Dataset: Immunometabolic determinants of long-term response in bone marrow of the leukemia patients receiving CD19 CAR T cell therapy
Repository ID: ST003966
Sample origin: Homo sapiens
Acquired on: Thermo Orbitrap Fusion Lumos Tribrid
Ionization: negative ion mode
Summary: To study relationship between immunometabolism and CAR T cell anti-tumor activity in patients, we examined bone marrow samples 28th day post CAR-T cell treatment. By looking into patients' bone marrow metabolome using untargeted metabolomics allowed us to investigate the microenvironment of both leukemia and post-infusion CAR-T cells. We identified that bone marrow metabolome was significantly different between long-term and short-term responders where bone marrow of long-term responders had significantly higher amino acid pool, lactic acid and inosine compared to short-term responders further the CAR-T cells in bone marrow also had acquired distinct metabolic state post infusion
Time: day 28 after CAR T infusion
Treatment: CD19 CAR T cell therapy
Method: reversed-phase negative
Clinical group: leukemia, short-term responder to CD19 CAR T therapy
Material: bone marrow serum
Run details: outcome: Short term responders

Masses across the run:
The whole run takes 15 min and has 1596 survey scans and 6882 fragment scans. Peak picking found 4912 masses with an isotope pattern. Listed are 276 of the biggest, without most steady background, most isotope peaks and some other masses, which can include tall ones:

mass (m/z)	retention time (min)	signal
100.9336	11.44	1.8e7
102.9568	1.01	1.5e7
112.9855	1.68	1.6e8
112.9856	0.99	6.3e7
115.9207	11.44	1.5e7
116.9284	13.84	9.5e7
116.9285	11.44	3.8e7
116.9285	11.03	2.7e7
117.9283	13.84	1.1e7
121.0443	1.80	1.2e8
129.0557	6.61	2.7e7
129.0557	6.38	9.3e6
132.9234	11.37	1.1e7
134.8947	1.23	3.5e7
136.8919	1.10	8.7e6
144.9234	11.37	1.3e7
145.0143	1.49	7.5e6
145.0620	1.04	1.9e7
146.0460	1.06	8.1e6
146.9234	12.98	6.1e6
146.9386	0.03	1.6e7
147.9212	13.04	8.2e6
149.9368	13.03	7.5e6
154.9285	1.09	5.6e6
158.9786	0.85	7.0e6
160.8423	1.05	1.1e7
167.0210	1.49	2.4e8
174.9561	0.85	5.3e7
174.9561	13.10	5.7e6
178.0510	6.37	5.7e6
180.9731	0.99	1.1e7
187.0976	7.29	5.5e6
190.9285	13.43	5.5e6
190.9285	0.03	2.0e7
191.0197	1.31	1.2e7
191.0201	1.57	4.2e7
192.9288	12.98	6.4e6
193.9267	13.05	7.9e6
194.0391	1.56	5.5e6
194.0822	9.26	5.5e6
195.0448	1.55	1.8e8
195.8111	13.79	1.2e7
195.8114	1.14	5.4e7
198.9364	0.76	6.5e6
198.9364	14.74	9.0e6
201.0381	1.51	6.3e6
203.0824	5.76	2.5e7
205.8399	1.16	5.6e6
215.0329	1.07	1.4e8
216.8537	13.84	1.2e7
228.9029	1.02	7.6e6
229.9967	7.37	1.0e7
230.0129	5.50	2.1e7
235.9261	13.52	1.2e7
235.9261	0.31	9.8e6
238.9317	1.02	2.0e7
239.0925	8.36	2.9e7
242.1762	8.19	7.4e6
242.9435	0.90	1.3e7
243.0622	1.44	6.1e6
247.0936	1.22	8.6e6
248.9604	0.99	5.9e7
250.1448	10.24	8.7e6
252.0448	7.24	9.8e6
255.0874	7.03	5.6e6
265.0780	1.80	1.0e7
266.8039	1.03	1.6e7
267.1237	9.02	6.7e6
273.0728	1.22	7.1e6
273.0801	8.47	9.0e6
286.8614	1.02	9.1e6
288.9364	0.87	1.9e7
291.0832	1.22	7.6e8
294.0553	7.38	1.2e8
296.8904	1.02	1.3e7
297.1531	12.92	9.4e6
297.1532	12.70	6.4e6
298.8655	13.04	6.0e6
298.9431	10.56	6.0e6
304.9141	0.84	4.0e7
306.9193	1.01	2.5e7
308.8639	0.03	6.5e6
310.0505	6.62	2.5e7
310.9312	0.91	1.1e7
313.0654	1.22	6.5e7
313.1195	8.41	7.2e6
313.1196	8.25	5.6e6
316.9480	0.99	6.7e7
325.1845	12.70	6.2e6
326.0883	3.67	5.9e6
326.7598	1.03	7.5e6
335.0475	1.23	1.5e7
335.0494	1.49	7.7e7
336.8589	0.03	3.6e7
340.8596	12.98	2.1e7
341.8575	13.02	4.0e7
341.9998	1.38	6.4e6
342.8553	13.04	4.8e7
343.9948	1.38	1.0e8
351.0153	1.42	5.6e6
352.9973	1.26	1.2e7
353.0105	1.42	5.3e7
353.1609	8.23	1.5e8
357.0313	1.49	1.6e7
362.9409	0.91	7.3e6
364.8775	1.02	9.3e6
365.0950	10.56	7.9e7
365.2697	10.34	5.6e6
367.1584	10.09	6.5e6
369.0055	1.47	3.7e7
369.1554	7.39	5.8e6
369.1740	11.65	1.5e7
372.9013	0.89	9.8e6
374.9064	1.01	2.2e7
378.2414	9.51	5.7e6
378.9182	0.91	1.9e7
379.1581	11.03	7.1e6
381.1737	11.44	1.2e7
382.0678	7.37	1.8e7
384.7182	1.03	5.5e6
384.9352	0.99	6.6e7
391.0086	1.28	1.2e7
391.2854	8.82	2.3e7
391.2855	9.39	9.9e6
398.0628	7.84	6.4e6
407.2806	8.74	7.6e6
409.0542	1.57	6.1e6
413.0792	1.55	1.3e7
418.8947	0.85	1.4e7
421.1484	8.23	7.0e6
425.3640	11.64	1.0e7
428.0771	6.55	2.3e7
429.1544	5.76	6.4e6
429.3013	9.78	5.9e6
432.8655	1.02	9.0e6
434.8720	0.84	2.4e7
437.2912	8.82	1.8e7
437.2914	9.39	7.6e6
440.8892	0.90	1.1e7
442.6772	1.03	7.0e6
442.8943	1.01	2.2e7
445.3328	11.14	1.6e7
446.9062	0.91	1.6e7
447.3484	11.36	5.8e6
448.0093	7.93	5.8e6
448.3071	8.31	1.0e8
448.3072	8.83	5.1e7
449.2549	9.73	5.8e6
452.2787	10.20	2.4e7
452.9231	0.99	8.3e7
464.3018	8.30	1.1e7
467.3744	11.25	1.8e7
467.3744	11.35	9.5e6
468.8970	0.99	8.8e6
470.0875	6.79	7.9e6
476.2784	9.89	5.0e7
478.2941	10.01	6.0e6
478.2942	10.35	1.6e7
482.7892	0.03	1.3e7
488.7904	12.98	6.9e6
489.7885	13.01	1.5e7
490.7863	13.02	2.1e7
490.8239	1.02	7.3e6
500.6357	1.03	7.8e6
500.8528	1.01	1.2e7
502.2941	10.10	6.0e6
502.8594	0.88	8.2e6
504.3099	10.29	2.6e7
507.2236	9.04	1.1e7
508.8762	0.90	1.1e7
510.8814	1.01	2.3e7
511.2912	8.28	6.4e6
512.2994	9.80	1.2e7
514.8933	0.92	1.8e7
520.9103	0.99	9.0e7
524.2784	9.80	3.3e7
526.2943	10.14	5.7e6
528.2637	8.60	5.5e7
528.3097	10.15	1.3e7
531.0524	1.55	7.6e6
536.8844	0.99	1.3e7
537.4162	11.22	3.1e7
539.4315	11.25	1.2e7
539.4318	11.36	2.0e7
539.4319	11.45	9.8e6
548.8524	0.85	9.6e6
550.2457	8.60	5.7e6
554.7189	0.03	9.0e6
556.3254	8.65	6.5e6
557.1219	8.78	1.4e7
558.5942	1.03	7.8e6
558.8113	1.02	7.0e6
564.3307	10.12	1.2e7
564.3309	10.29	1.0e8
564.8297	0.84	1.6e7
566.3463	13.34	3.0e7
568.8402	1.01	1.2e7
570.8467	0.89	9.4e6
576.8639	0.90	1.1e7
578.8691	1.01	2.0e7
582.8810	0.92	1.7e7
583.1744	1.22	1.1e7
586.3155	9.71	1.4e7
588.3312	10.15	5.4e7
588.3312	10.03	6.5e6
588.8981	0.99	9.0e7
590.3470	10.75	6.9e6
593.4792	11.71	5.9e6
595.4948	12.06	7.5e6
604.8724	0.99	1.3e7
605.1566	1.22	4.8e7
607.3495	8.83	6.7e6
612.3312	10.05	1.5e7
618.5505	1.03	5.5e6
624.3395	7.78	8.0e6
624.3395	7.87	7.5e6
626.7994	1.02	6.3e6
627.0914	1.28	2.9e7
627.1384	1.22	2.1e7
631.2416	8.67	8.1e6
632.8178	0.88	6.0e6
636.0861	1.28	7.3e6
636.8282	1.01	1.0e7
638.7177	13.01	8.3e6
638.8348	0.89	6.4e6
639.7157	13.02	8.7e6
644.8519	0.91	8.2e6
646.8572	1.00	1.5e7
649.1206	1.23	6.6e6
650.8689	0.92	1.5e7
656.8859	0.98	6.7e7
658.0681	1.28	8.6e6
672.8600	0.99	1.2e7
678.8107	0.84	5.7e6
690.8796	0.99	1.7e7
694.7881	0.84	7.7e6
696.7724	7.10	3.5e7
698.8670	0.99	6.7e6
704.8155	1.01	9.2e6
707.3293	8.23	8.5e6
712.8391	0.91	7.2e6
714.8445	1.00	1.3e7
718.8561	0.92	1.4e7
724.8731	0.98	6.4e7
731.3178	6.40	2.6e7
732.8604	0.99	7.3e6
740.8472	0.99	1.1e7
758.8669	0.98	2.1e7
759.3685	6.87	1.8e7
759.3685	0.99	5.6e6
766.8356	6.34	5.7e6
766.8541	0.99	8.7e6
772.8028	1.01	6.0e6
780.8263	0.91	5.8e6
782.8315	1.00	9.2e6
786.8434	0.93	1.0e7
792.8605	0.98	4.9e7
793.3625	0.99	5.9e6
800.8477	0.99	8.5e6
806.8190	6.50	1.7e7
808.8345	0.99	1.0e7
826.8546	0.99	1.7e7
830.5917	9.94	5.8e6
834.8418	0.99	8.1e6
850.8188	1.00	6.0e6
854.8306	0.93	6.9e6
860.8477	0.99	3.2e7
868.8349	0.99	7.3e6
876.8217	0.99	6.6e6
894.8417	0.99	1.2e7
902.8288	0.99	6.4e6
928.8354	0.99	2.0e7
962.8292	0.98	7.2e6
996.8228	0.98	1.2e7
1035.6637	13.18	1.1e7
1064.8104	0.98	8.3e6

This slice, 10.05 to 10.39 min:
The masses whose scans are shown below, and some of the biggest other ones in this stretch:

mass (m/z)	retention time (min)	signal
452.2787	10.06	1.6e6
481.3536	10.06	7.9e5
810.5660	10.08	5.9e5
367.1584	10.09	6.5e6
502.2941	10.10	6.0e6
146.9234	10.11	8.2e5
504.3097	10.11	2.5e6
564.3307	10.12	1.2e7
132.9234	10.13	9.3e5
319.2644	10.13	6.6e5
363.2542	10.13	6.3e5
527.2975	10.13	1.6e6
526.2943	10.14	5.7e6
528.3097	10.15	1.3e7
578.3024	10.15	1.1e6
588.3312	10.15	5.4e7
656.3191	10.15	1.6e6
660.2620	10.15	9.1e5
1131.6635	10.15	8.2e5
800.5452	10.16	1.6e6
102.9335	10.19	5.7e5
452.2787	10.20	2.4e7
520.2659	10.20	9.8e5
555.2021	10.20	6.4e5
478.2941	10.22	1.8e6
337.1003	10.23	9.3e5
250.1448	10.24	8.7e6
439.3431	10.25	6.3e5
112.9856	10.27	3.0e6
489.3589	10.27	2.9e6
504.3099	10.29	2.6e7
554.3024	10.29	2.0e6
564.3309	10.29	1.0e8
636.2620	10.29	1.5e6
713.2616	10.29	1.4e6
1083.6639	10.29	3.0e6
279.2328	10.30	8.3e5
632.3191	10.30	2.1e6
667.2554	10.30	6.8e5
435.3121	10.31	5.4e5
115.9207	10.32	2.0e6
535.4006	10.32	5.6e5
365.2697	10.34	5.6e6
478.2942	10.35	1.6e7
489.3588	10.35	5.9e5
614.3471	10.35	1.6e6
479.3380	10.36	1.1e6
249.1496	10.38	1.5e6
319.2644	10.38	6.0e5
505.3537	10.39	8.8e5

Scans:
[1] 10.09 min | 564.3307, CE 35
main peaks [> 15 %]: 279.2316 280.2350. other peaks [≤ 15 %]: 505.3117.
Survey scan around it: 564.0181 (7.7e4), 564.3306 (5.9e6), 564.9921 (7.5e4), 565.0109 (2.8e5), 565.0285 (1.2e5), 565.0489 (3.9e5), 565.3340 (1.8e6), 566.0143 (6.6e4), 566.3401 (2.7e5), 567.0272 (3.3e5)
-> Ion formula C27H51NO9P-; adduct and structure open.

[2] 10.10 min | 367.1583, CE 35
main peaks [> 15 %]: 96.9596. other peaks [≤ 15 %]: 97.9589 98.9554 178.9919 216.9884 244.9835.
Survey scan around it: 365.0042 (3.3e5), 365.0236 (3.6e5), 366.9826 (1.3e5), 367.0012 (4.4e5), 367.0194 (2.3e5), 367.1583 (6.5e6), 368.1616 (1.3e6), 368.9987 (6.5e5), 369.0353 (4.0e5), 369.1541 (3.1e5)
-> Likely dehydroepiandrosterone sulfate, CC12CCC3C(CC=C4CC(OS(=O)(=O)O)CCC43C)C1CCC2=O (C19H28O5S, [M-H]-). Estimated probability 0.72. Likely class: Steroids and steroid derivatives.
Structure candidates for C19H28O5S [M-H]-, most likely first:
  0.72 dehydroepiandrosterone sulfate, CC12CCC3C(CC=C4CC(OS(=O)(=O)O)CCC43C)C1CCC2=O
  0.05 CC1CC2C(CC=C3CC(OS(=O)(=O)O)CCC32C)C2CCC(=O)C12
  0.23 other
Peak assignments:
  96.9596 HO4S- hydrogen sulfate

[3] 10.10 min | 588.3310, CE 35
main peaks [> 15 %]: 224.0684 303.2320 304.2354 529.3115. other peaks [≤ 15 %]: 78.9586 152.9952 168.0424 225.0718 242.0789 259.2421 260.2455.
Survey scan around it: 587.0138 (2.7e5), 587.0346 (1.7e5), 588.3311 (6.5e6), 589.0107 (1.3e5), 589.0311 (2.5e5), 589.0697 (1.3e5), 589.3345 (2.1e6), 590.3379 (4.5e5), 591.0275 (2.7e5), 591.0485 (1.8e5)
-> Best ion formula, uncertain: C29H51NO9P-.

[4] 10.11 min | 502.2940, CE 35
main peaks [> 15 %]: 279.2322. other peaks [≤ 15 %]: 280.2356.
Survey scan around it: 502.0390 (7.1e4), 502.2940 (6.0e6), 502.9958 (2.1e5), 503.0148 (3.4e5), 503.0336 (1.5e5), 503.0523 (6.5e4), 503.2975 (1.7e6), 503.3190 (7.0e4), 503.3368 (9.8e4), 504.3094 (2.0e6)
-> C25H45NO7P-; most likely C25H46NO7P as [M-H]-. No structure assigned. Estimated probability 0.93. Likely class: Glycerophospholipids. This scan alone may not settle the call.
Peak assignments:
  279.2322 C18H31O2-

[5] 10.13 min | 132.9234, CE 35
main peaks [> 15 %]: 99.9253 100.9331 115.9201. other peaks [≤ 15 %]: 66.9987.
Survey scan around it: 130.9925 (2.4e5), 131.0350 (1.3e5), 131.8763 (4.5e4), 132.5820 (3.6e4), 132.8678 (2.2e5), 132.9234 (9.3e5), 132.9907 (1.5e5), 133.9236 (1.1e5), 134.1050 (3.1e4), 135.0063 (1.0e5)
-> Likely inorganic or metal-containing ion. Estimated probability 0.80.

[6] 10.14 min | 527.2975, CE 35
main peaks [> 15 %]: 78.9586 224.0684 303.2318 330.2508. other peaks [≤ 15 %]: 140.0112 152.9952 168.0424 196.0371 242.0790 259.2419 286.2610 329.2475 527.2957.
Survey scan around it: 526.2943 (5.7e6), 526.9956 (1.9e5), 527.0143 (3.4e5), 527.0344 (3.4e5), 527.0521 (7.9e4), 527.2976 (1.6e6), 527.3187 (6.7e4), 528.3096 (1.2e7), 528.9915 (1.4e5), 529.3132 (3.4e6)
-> Probably LPE 22:5, C27H46NO7P, as [M-H]-. What was isolated is the M+1 isotope of that ion. Estimated probability 0.85.

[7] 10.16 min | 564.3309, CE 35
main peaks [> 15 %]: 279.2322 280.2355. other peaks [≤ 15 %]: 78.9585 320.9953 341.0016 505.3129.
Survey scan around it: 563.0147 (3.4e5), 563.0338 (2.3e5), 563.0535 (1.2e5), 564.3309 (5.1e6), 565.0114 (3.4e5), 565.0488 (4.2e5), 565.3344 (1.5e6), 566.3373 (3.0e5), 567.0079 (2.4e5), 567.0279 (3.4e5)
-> Ion formula C27H51NO9P-; adduct and structure open. Some main peaks are unassigned, so the spectrum may be mixed.

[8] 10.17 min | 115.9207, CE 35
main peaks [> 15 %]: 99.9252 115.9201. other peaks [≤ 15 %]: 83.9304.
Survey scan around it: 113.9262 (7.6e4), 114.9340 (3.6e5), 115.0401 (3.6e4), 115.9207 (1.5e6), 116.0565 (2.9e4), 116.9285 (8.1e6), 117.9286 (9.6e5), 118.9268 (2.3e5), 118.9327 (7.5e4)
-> Likely inorganic or metal-containing ion. This scan alone may not settle the call. Estimated probability 0.78.

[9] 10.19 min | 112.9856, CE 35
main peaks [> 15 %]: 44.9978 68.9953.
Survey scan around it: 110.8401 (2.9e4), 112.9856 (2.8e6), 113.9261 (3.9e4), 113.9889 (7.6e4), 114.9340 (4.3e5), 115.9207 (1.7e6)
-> Likely Trifluoroacetic acid, O=C(O)C(F)(F)F (C2HF3O2, [M-H]-). Estimated probability 0.81.
Structure candidates for C2HF3O2 [M-H]-, most likely first:
  0.81 Trifluoroacetic acid, O=C(O)C(F)(F)F
  0.19 other
Peak assignments:
  68.9953 CF3- (loss of CO2)

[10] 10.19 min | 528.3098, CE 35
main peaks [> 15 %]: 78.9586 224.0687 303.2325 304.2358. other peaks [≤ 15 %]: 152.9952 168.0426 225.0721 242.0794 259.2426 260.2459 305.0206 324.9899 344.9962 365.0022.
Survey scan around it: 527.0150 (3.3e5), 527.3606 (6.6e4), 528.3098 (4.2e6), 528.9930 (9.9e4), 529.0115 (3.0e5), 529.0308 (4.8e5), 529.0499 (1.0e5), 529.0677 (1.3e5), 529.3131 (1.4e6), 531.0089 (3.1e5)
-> Ion formula C27H47NO7P-; adduct and structure open.

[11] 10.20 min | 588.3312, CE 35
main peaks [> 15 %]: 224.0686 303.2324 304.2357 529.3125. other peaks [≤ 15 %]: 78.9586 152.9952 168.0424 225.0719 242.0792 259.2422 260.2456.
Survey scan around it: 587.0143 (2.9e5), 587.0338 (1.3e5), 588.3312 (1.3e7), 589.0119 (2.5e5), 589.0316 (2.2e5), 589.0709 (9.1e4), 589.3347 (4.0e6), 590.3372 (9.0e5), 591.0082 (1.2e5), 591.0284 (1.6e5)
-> Best ion formula, uncertain: C29H51NO9P-.

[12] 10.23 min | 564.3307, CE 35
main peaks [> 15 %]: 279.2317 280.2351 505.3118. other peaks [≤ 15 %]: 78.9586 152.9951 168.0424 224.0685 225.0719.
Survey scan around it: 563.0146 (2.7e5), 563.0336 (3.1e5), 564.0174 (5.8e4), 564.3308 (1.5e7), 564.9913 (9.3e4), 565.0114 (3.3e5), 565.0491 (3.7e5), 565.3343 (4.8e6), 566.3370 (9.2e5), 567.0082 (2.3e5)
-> Ion formula C27H51NO9P-; adduct and structure open.

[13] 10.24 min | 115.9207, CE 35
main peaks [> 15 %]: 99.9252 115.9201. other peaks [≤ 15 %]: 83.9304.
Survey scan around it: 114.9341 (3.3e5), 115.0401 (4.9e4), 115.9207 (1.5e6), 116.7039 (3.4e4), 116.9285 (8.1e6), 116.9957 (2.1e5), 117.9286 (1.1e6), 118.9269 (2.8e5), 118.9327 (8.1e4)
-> Likely inorganic or metal-containing ion. This scan alone may not settle the call. Estimated probability 0.78.

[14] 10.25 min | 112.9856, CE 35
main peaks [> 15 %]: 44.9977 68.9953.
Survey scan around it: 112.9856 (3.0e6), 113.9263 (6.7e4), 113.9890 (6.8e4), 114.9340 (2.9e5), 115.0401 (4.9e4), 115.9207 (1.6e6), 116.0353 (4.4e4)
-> Likely Trifluoroacetic acid, O=C(O)C(F)(F)F (C2HF3O2, [M-H]-). Estimated probability 0.81. Likely class: Carboxylic acids and derivatives.
Structure candidates for C2HF3O2 [M-H]-, most likely first:
  0.81 Trifluoroacetic acid, O=C(O)C(F)(F)F
  0.19 other
Peak assignments:
  68.9953 CF3- (loss of CO2)

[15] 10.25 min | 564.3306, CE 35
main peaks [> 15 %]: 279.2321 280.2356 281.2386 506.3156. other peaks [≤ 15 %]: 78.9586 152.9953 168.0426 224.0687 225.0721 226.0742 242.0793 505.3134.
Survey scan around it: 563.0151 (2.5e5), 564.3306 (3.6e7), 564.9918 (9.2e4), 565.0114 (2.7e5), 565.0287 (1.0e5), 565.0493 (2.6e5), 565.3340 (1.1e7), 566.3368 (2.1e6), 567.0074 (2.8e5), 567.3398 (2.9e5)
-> Ion formula C27H51NO9P-; adduct and structure open. Estimated probability 0.98. Likely class: Glycerophospholipids.
Peak assignments:
  78.9586 O3P-
  152.9953 C3H6O5P-
  168.0426 C4H11NO4P-
  224.0687 C7H15NO5P-
  279.2321 C18H31O2-

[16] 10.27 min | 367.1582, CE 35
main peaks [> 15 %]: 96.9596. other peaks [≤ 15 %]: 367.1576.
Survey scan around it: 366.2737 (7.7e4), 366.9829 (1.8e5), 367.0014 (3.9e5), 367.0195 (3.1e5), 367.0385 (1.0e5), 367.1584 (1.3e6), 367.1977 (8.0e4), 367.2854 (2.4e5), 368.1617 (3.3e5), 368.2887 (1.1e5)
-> Likely dehydroepiandrosterone sulfate, CC12CCC3C(CC=C4CC(OS(=O)(=O)O)CCC43C)C1CCC2=O (C19H28O5S, [M-H]-). Estimated probability 0.72. Likely class: Steroids and steroid derivatives. The spectrum may be mixed.
Structure candidates for C19H28O5S [M-H]-, most likely first:
  0.72 dehydroepiandrosterone sulfate, CC12CCC3C(CC=C4CC(OS(=O)(=O)O)CCC43C)C1CCC2=O
  0.05 CC1CC2C(CC=C3CC(OS(=O)(=O)O)CCC32C)C2CCC(=O)C12
  0.23 other
Peak assignments:
  96.9596 HO4S- hydrogen sulfate
  367.1576 C19H27O5S- precursor

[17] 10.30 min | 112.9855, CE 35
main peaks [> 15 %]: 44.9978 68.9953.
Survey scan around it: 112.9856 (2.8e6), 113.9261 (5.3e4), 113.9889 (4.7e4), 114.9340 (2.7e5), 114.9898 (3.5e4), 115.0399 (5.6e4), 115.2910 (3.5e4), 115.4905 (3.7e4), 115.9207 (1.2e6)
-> Likely Trifluoroacetic acid, O=C(O)C(F)(F)F (C2HF3O2, [M-H]-). Estimated probability 0.81. Likely class: Carboxylic acids and derivatives.
Structure candidates for C2HF3O2 [M-H]-, most likely first:
  0.81 Trifluoroacetic acid, O=C(O)C(F)(F)F
  0.19 other
Peak assignments:
  68.9953 CF3- (loss of CO2)

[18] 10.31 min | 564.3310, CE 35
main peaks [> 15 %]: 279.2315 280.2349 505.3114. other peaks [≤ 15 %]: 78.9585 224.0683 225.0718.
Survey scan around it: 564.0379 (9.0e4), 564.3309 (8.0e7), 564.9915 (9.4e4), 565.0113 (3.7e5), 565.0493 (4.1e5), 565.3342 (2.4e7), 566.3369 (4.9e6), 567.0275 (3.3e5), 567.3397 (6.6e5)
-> Ion formula C27H51NO9P-; adduct and structure open.

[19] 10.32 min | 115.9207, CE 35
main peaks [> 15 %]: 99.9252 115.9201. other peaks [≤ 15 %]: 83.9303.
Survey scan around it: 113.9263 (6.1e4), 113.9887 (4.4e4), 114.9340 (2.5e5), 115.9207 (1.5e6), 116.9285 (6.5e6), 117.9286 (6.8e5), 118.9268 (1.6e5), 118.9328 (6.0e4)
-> Likely inorganic or metal-containing ion. This scan alone may not settle the call. Estimated probability 0.78.

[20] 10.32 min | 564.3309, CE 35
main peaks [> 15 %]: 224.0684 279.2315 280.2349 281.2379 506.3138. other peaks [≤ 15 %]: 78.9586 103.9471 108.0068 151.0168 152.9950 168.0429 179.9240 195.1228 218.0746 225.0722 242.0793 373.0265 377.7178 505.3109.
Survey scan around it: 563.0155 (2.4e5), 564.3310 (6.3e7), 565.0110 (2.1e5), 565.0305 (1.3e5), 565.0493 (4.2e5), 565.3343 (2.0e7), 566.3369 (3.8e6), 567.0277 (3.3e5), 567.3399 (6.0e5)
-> Ion formula C27H51NO9P-; adduct and structure open. Estimated probability 0.98. Likely class: Glycerophospholipids.
Peak assignments:
  78.9586 O3P-
  152.9950 C3H6O5P-
  168.0429 C4H11NO4P-
  224.0684 C7H15NO5P-
  242.0793 C7H17NO6P-
  279.2315 C18H31O2-

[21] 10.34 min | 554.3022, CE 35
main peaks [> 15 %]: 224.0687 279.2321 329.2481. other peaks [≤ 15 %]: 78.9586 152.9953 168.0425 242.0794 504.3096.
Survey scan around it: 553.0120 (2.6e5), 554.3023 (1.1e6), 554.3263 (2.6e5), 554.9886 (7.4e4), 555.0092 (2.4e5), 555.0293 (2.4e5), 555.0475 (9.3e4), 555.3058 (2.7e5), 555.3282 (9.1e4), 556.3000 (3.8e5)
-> Appears at about the same time as scan 7, and the two masses fit one molecule, C26H50NO7P, as [M+HCOO]- there and [M+Cl]- here. Tentatively the lipid LPC 18:2 (C26H50NO7P, [M+Cl]-). Estimated probability 0.69.
Peak assignments:
  279.2321 C18H31O2-

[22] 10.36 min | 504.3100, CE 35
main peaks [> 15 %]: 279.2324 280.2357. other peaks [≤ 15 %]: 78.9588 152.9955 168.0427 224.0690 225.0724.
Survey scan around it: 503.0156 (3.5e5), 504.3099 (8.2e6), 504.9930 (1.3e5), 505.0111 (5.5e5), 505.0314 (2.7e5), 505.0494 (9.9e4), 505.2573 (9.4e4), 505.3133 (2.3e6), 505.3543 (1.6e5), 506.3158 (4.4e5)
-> C25H47NO7P-; most likely C25H48NO7P as [M-H]-. No structure assigned.

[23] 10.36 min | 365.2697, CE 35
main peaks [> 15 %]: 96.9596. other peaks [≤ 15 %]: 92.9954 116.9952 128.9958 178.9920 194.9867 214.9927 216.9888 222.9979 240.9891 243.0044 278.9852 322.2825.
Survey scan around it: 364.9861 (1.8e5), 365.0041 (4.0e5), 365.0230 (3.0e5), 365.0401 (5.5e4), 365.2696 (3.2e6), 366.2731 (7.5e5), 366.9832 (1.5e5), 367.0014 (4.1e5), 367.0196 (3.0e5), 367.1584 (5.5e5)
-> Ion formula C22H37O4-; adduct and structure open. This scan alone may not settle the call. Some main peaks are unassigned, so the spectrum may be mixed.

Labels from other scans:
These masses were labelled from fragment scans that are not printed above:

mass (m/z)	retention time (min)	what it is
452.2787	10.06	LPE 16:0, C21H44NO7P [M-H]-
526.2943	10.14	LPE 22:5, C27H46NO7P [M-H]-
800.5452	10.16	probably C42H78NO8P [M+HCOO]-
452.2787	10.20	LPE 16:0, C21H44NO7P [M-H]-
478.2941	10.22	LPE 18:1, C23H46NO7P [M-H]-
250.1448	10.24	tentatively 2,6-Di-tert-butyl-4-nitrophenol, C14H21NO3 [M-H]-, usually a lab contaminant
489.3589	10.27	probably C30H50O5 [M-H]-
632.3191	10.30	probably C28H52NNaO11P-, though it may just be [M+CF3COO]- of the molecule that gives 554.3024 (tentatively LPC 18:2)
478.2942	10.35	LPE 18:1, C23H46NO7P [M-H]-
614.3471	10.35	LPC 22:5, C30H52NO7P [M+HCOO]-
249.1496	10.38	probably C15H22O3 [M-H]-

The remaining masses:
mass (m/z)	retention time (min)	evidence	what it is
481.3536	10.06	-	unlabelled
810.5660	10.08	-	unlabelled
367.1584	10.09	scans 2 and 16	likely dehydroepiandrosterone sulfate, C19H28O5S [M-H]-
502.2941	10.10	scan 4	probably C25H46NO7P [M-H]-
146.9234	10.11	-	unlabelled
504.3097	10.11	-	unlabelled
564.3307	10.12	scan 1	probably C27H51NO9P-
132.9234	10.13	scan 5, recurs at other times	probably an inorganic or metal-containing ion (perhaps background, or a peak's tail)
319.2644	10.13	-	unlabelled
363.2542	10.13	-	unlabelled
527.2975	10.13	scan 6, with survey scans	probably an isotope peak of 526.2943
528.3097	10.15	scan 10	probably C27H47NO7P-
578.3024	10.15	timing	probably [M+Cl]- of the molecule that gives 588.3312 (tentatively C28H50NO7P)
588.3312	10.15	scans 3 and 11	tentatively C29H51NO9P-, which with 578.3024 and 656.3191 fits [M+HCOO]- of C28H50NO7P
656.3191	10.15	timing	probably [M+HCOO+HCOONa]- of the molecule that gives 588.3312 (tentatively C28H50NO7P)
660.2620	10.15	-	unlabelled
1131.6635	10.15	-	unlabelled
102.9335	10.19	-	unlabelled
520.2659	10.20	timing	probably [M-H+HCOONa]- of the molecule that gives 452.2787 (LPE 16:0)
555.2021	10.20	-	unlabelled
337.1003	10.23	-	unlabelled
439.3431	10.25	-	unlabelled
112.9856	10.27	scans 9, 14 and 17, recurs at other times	likely Trifluoroacetic acid, C2HF3O2 [M-H]-, usually a lab contaminant (perhaps background, or a peak's tail)
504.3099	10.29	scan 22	probably C25H48NO7P [M-H]-
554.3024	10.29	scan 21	tentatively LPC 18:2, C26H50NO7P [M+Cl]-
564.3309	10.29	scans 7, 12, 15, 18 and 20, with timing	probably [M+HCOO]- of the molecule that gives 554.3024 (tentatively LPC 18:2)
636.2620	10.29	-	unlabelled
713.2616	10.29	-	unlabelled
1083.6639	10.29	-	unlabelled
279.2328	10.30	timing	probably an in-source fragment of the molecule that gives 504.3099 (C25H48NO7P)
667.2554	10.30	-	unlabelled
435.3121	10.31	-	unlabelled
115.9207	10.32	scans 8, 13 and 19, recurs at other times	probably an inorganic or metal-containing ion (perhaps background, or a peak's tail)
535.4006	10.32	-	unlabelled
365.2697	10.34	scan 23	probably C22H37O4- (the spectrum may be mixed)
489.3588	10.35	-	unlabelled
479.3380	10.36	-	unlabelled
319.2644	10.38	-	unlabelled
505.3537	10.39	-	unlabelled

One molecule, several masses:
- At 10.15 min, 3 masses probably come from one molecule, C28H50NO7P: 588.3312 [M+HCOO]-, 578.3024 [M+Cl]- and 656.3191 [M+HCOO+HCOONa]-.
- At 10.20 min, 2 masses probably come from one molecule, LPE 16:0 (C21H44NO7P): 452.2787 [M-H]- and 520.2659 [M-H+HCOONa]-.
- At 10.29 min, 2 masses probably come from one molecule, tentatively LPC 18:2 (C26H50NO7P): 554.3024 [M+Cl]- and 564.3309 [M+HCOO]-.
- At 10.29 min, 2 masses probably come from one molecule, C25H48NO7P: 504.3099 [M-H]- and 279.2328 fragment.